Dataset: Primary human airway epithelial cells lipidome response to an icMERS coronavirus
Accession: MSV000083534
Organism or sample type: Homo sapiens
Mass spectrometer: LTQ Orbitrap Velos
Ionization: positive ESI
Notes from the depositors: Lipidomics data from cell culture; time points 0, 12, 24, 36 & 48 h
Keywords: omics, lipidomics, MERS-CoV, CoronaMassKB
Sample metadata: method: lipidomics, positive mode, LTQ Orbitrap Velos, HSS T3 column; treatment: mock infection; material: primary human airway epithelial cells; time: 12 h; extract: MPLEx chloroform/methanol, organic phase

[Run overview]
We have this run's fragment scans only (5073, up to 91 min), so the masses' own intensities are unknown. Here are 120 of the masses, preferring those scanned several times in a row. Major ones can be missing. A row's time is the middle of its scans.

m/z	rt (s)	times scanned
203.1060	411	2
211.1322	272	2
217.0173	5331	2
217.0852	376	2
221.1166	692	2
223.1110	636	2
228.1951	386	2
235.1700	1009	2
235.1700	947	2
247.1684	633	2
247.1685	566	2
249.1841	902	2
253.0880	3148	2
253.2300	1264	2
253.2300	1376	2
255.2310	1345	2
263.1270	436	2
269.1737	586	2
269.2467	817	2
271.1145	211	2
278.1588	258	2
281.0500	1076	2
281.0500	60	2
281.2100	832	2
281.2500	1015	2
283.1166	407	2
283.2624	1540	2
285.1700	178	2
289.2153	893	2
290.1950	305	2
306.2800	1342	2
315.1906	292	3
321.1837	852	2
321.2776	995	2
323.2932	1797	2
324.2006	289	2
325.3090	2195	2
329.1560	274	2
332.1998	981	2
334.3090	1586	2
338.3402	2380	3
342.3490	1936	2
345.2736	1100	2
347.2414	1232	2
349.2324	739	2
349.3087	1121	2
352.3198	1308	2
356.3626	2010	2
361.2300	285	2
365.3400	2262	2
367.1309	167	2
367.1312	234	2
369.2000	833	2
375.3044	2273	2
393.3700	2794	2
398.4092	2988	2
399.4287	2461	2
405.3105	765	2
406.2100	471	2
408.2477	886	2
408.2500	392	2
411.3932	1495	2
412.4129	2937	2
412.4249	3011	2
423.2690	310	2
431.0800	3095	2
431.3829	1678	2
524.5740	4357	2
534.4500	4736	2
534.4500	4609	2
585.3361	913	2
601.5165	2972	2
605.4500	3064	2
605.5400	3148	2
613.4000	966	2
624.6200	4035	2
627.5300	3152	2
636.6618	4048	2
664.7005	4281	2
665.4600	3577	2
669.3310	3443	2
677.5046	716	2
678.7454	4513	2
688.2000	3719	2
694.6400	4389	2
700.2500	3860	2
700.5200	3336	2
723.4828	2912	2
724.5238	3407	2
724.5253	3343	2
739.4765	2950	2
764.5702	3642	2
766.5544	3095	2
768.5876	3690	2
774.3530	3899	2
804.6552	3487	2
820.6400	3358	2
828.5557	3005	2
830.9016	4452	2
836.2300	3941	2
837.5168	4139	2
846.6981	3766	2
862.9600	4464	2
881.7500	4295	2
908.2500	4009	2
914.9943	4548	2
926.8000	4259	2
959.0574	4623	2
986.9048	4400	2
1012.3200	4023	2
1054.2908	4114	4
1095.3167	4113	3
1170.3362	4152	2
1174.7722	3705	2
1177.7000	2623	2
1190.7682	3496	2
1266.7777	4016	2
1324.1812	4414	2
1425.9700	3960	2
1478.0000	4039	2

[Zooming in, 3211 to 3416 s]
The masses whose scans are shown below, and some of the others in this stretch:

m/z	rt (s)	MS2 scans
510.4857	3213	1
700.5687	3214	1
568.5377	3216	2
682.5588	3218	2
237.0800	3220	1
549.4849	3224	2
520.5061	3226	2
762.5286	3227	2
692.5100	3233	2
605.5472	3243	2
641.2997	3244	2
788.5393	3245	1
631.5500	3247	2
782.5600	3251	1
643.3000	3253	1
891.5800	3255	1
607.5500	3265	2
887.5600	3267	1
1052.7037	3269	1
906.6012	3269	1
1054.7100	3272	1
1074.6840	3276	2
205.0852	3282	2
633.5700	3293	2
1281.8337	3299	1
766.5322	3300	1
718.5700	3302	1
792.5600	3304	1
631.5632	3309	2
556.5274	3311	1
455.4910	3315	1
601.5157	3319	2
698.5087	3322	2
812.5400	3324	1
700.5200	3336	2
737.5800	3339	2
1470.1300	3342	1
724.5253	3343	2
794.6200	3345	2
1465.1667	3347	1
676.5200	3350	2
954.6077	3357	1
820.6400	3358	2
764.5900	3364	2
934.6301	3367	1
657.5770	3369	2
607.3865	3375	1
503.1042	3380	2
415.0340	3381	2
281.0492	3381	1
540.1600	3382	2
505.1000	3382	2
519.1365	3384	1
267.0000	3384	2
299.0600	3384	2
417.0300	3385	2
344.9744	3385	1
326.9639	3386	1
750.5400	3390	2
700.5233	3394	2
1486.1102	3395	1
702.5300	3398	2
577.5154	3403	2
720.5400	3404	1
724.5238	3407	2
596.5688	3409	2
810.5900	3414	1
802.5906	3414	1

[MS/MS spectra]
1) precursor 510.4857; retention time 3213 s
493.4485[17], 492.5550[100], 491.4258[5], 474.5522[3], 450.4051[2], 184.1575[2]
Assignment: Ion formula C32H64NO3+; adduct and structure open. This ion alone may not settle the call. Some main peaks are unassigned, so the spectrum may be mixed.

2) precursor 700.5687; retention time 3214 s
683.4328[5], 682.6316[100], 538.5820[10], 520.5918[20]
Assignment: Ion formula probably C40H78NO8+. Some main peaks are unassigned, so the spectrum may be mixed.

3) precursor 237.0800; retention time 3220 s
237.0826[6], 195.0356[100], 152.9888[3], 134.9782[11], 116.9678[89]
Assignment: Likely inorganic or metal-containing ion. Estimated probability 0.93.

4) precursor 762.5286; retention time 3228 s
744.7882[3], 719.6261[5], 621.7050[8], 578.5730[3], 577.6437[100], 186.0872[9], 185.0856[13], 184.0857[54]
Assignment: Ion formula C40H77NO10P+; adduct and structure open. This scan alone may not settle the call. Some main peaks are unassigned, so the spectrum may be mixed.

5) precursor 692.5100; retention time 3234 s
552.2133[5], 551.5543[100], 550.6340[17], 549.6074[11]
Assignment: Likely inorganic or metal-containing ion. Estimated probability 0.65.

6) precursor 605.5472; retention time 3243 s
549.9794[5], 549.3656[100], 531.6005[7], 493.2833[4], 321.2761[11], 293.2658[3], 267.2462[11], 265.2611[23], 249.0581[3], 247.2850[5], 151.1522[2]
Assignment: Ion formula C39H73O4+; adduct and structure open. This scan alone may not settle the call. Some main peaks are unassigned, so the spectrum may be mixed.

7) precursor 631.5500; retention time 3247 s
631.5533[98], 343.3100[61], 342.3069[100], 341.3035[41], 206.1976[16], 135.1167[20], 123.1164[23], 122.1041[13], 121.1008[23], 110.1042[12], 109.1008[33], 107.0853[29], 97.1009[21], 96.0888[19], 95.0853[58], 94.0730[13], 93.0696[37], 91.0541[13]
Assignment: Low-mass fragments fit 135.1167 C10H15+, 123.1164 C9H15+, 121.1008 C9H13+, 109.1008 C8H13+, 107.0853 C8H11+, 97.1009 C7H13+, 95.0853 C7H11+, 93.0696 C7H9+, 91.0541 C7H7+.

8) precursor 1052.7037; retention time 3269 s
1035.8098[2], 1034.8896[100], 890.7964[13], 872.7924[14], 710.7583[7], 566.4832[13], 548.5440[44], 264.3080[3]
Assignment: Ion formula probably C54H102NO18+. Some main peaks are unassigned, so the spectrum may be mixed.

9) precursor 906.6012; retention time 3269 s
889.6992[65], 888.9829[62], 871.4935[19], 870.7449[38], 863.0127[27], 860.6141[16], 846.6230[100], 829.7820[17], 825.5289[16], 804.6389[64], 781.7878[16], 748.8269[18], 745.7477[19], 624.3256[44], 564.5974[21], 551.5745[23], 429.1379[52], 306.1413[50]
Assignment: Ion formula probably C47H89NO13P+.

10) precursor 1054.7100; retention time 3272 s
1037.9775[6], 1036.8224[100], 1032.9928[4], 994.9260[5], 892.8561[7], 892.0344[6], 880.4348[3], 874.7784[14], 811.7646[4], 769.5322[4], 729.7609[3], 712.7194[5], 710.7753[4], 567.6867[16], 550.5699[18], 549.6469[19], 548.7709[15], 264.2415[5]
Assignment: Ion formula probably C54H102NO18+. What was isolated is the M+2 isotope of that ion.

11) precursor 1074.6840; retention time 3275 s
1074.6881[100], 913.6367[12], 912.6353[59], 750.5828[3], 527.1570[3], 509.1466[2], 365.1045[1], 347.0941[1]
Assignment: Likely formula C54H101NO18 ([M+Na]+, ion C54H101NNaO18+). Estimated probability 0.78. Class: Sphingolipids.
Fragment ions: m/z 1074.6881 C54H101NNaO18+ precursor | m/z 912.6353 C48H91NNaO13+ | m/z 750.5828 C42H81NNaO8+
Chance of each structure for C54H101NO18 [M+Na]+: CCCCCCCCCCCCCC=CC(O)C(COC1OC(CO)C(OC2OC(CO)C(OC3OC(CO)C(O)C(O)C3O)C(O)C2O)C(O)C1O)NC(=O)CCCCCCCCCCCCCCCCC (0.16) | iGb3Cer d18:1/18:0, CCCCCCCCCCCCCC=CC(O)C(COC1OC(CO)C(OC2OC(CO)C(O)C(OC3OC(CO)C(O)C(O)C3O)C2O)C(O)C1O)NC(=O)CCCCCCCCCCCCCCCCC (0.03) | other (0.81)

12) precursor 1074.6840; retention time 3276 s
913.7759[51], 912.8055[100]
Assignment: Ion formula probably C54H101NNaO18+. This scan alone may not settle the call.

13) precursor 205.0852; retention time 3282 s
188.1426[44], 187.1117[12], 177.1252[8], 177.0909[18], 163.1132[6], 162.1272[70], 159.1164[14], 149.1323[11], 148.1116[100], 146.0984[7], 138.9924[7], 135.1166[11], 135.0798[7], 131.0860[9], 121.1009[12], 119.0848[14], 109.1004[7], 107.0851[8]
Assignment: Ion formula probably C12H13O3+. The call may need more than this one scan.

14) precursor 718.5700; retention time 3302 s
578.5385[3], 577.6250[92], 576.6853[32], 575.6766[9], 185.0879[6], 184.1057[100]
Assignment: Ion formula probably C40H81NO7P+. This scan alone may not settle the call. Some main peaks are unassigned, so the spectrum may be mixed.

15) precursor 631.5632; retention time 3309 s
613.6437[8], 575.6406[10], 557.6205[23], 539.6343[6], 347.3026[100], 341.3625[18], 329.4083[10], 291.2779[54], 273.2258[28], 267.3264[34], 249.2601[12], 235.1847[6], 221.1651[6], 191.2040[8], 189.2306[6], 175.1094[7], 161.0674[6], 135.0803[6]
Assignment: Ion formula C41H75O4+; adduct and structure open. This scan alone may not settle the call.

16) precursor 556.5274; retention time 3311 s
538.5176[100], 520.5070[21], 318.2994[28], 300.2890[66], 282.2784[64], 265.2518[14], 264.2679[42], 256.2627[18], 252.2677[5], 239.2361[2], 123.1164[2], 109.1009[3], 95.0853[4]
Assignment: Tentatively the lipid Cer 34:0;O3 (C34H69NO4, [M+H]+). Estimated probability 0.69.
Fragment ions: m/z 538.5176 C34H68NO3+ | m/z 520.5070 C34H66NO2+ | m/z 318.2994 C18H40NO3+ | m/z 300.2890 C18H38NO2+ | m/z 282.2784 C18H36NO+ | m/z 265.2518 C18H33O+ | m/z 264.2679 C18H34N+ | m/z 256.2627 C16H34NO+ | m/z 252.2677 C17H34N+

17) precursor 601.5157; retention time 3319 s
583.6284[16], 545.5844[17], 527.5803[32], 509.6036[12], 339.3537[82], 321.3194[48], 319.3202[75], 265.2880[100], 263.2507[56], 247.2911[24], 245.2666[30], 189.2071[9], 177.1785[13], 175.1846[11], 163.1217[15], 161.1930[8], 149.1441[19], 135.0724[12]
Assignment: Ion formula probably C39H69O4+.

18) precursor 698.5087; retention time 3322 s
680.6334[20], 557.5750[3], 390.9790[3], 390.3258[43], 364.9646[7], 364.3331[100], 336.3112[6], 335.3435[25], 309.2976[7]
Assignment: Ion formula C39H73NO7P+; adduct and structure open. Estimated probability 0.98. Class: Glycerophospholipids. This scan alone may not settle the call.

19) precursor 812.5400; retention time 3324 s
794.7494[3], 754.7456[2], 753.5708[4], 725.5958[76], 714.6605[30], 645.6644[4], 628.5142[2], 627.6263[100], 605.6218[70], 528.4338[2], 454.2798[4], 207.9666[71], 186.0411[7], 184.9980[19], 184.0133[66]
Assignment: Ion formula probably C44H79NO10P+. Some main peaks are unassigned, so the spectrum may be mixed.

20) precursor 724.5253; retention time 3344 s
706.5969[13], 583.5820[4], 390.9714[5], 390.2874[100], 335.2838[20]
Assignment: Tentatively the lipid PE 36:3 (C41H76NO8P, [M+H-H2O]+). Estimated probability 0.57.

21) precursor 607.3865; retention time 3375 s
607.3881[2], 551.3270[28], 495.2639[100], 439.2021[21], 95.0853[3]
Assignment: Likely formula C38H55O4P ([M+H]+, ion C38H56O4P+). Estimated probability 0.88. Class: Organic phosphoric acids and derivatives.
Fragment ions: m/z 607.3881 C38H56O4P+ precursor | m/z 551.3270 C34H48O4P+ | m/z 495.2639 C30H40O4P+ | m/z 439.2021 C26H32O4P+
Chance of each structure for C38H55O4P [M+H]+: CC(C)(C)c1ccc(OP(=O)(Oc2ccc(C(C)(C)C)cc2C(C)(C)C)Oc2ccc(C(C)(C)C)cc2C(C)(C)C)cc1 (in silico) (0.16) | (2-tert-butylphenyl) bis(2,4-ditert-butylphenyl) phosphate, CC(C)(C)c1ccc(OP(=O)(Oc2ccccc2C(C)(C)C)Oc2ccc(C(C)(C)C)cc2C(C)(C)C)c(C(C)(C)C)c1 (0.04) | other (0.80)

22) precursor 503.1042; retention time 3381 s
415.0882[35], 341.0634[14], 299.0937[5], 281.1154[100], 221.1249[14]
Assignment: Likely siloxane background ion. This scan alone may not settle the call. Estimated probability 0.93.

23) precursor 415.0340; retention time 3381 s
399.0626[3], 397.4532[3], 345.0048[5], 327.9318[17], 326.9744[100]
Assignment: Likely inorganic or metal-containing ion. This scan alone may not settle the call. Estimated probability 0.78.

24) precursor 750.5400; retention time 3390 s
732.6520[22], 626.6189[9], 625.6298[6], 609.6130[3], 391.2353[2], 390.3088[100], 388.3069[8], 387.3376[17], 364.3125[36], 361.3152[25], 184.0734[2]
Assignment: Ion formula C43H77NO7P+; adduct and structure open. This scan alone may not settle the call. Some main peaks are unassigned, so the spectrum may be mixed.

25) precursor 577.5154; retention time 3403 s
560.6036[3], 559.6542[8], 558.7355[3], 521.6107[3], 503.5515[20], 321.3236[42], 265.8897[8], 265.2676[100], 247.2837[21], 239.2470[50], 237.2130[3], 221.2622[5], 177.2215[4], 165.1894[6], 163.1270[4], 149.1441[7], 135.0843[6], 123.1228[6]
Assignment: Ion formula C37H69O4+; adduct and structure open. This scan alone may not settle the call.

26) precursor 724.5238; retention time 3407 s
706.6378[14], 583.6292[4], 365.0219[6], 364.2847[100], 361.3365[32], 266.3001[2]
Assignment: Ion formula C41H75NO7P+; adduct and structure open. Estimated probability 0.98. Class: Glycerophospholipids. This scan alone may not settle the call.
Fragment ions: m/z 364.2847 C22H38NO3+

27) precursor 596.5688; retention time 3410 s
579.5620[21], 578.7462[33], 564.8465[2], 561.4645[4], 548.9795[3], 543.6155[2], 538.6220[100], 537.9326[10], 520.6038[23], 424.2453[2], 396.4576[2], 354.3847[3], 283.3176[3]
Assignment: Likely inorganic or metal-containing ion. Estimated probability 0.65.

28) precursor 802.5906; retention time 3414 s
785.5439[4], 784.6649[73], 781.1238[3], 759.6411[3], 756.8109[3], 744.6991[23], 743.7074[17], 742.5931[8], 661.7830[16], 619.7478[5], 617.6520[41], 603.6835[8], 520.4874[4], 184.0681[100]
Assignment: Ion formula probably C44H85NO9P+.

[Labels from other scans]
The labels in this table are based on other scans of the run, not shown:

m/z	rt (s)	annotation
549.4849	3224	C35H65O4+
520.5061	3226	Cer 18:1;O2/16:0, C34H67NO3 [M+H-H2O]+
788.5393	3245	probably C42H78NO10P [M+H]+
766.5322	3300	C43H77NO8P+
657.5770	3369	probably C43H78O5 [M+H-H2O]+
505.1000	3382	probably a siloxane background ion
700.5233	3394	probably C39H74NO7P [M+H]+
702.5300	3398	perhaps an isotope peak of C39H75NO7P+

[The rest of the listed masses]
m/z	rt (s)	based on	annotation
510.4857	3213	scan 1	probably C32H64NO3+ (the spectrum may be mixed)
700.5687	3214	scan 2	tentatively C40H78NO8+ (the spectrum may be mixed)
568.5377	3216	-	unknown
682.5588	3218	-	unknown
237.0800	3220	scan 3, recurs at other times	probably an inorganic or metal-containing ion (perhaps background, or a peak's tail)
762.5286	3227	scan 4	probably C40H77NO10P+ (the spectrum may be mixed)
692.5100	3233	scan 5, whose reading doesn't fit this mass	unknown
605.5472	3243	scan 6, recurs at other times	probably C39H73O4+ (the spectrum may be mixed) (perhaps background, or a peak's tail)
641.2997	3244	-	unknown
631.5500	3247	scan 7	unknown
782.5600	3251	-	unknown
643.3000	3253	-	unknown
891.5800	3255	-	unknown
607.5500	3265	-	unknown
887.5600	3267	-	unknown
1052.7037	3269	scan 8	tentatively C54H102NO18+ (the spectrum may be mixed)
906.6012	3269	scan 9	tentatively C47H89NO13P+
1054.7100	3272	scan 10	perhaps an isotope peak of C54H102NO18+
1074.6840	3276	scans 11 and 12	probably C54H101NO18 [M+Na]+
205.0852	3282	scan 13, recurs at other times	tentatively C12H13O3+ (perhaps background, or a peak's tail)
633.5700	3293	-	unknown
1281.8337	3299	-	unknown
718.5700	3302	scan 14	tentatively C40H81NO7P+ (the spectrum may be mixed)
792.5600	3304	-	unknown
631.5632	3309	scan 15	probably C41H75O4+
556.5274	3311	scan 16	tentatively Cer 34:0;O3, C34H69NO4 [M+H]+
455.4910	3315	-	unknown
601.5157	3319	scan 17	tentatively C39H69O4+
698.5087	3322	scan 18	probably C39H73NO7P+
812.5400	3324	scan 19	tentatively C44H79NO10P+ (the spectrum may be mixed)
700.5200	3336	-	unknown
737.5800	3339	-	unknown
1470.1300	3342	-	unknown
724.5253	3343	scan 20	tentatively PE 36:3, C41H76NO8P [M+H-H2O]+
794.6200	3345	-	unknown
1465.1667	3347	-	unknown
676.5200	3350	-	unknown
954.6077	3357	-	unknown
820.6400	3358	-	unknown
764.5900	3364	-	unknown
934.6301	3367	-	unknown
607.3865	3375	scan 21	probably C38H55O4P [M+H]+
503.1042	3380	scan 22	probably a siloxane background ion
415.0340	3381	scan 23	probably an inorganic or metal-containing ion
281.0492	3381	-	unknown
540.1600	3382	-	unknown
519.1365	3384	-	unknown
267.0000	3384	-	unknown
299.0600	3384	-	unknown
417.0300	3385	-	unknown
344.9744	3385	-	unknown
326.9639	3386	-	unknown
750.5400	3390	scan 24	probably C43H77NO7P+ (the spectrum may be mixed)
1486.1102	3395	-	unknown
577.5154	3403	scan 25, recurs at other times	probably C37H69O4+ (perhaps background, or a peak's tail)
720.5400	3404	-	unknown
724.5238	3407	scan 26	probably C41H75NO7P+
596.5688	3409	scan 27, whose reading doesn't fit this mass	unknown
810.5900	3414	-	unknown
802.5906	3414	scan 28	tentatively C44H85NO9P+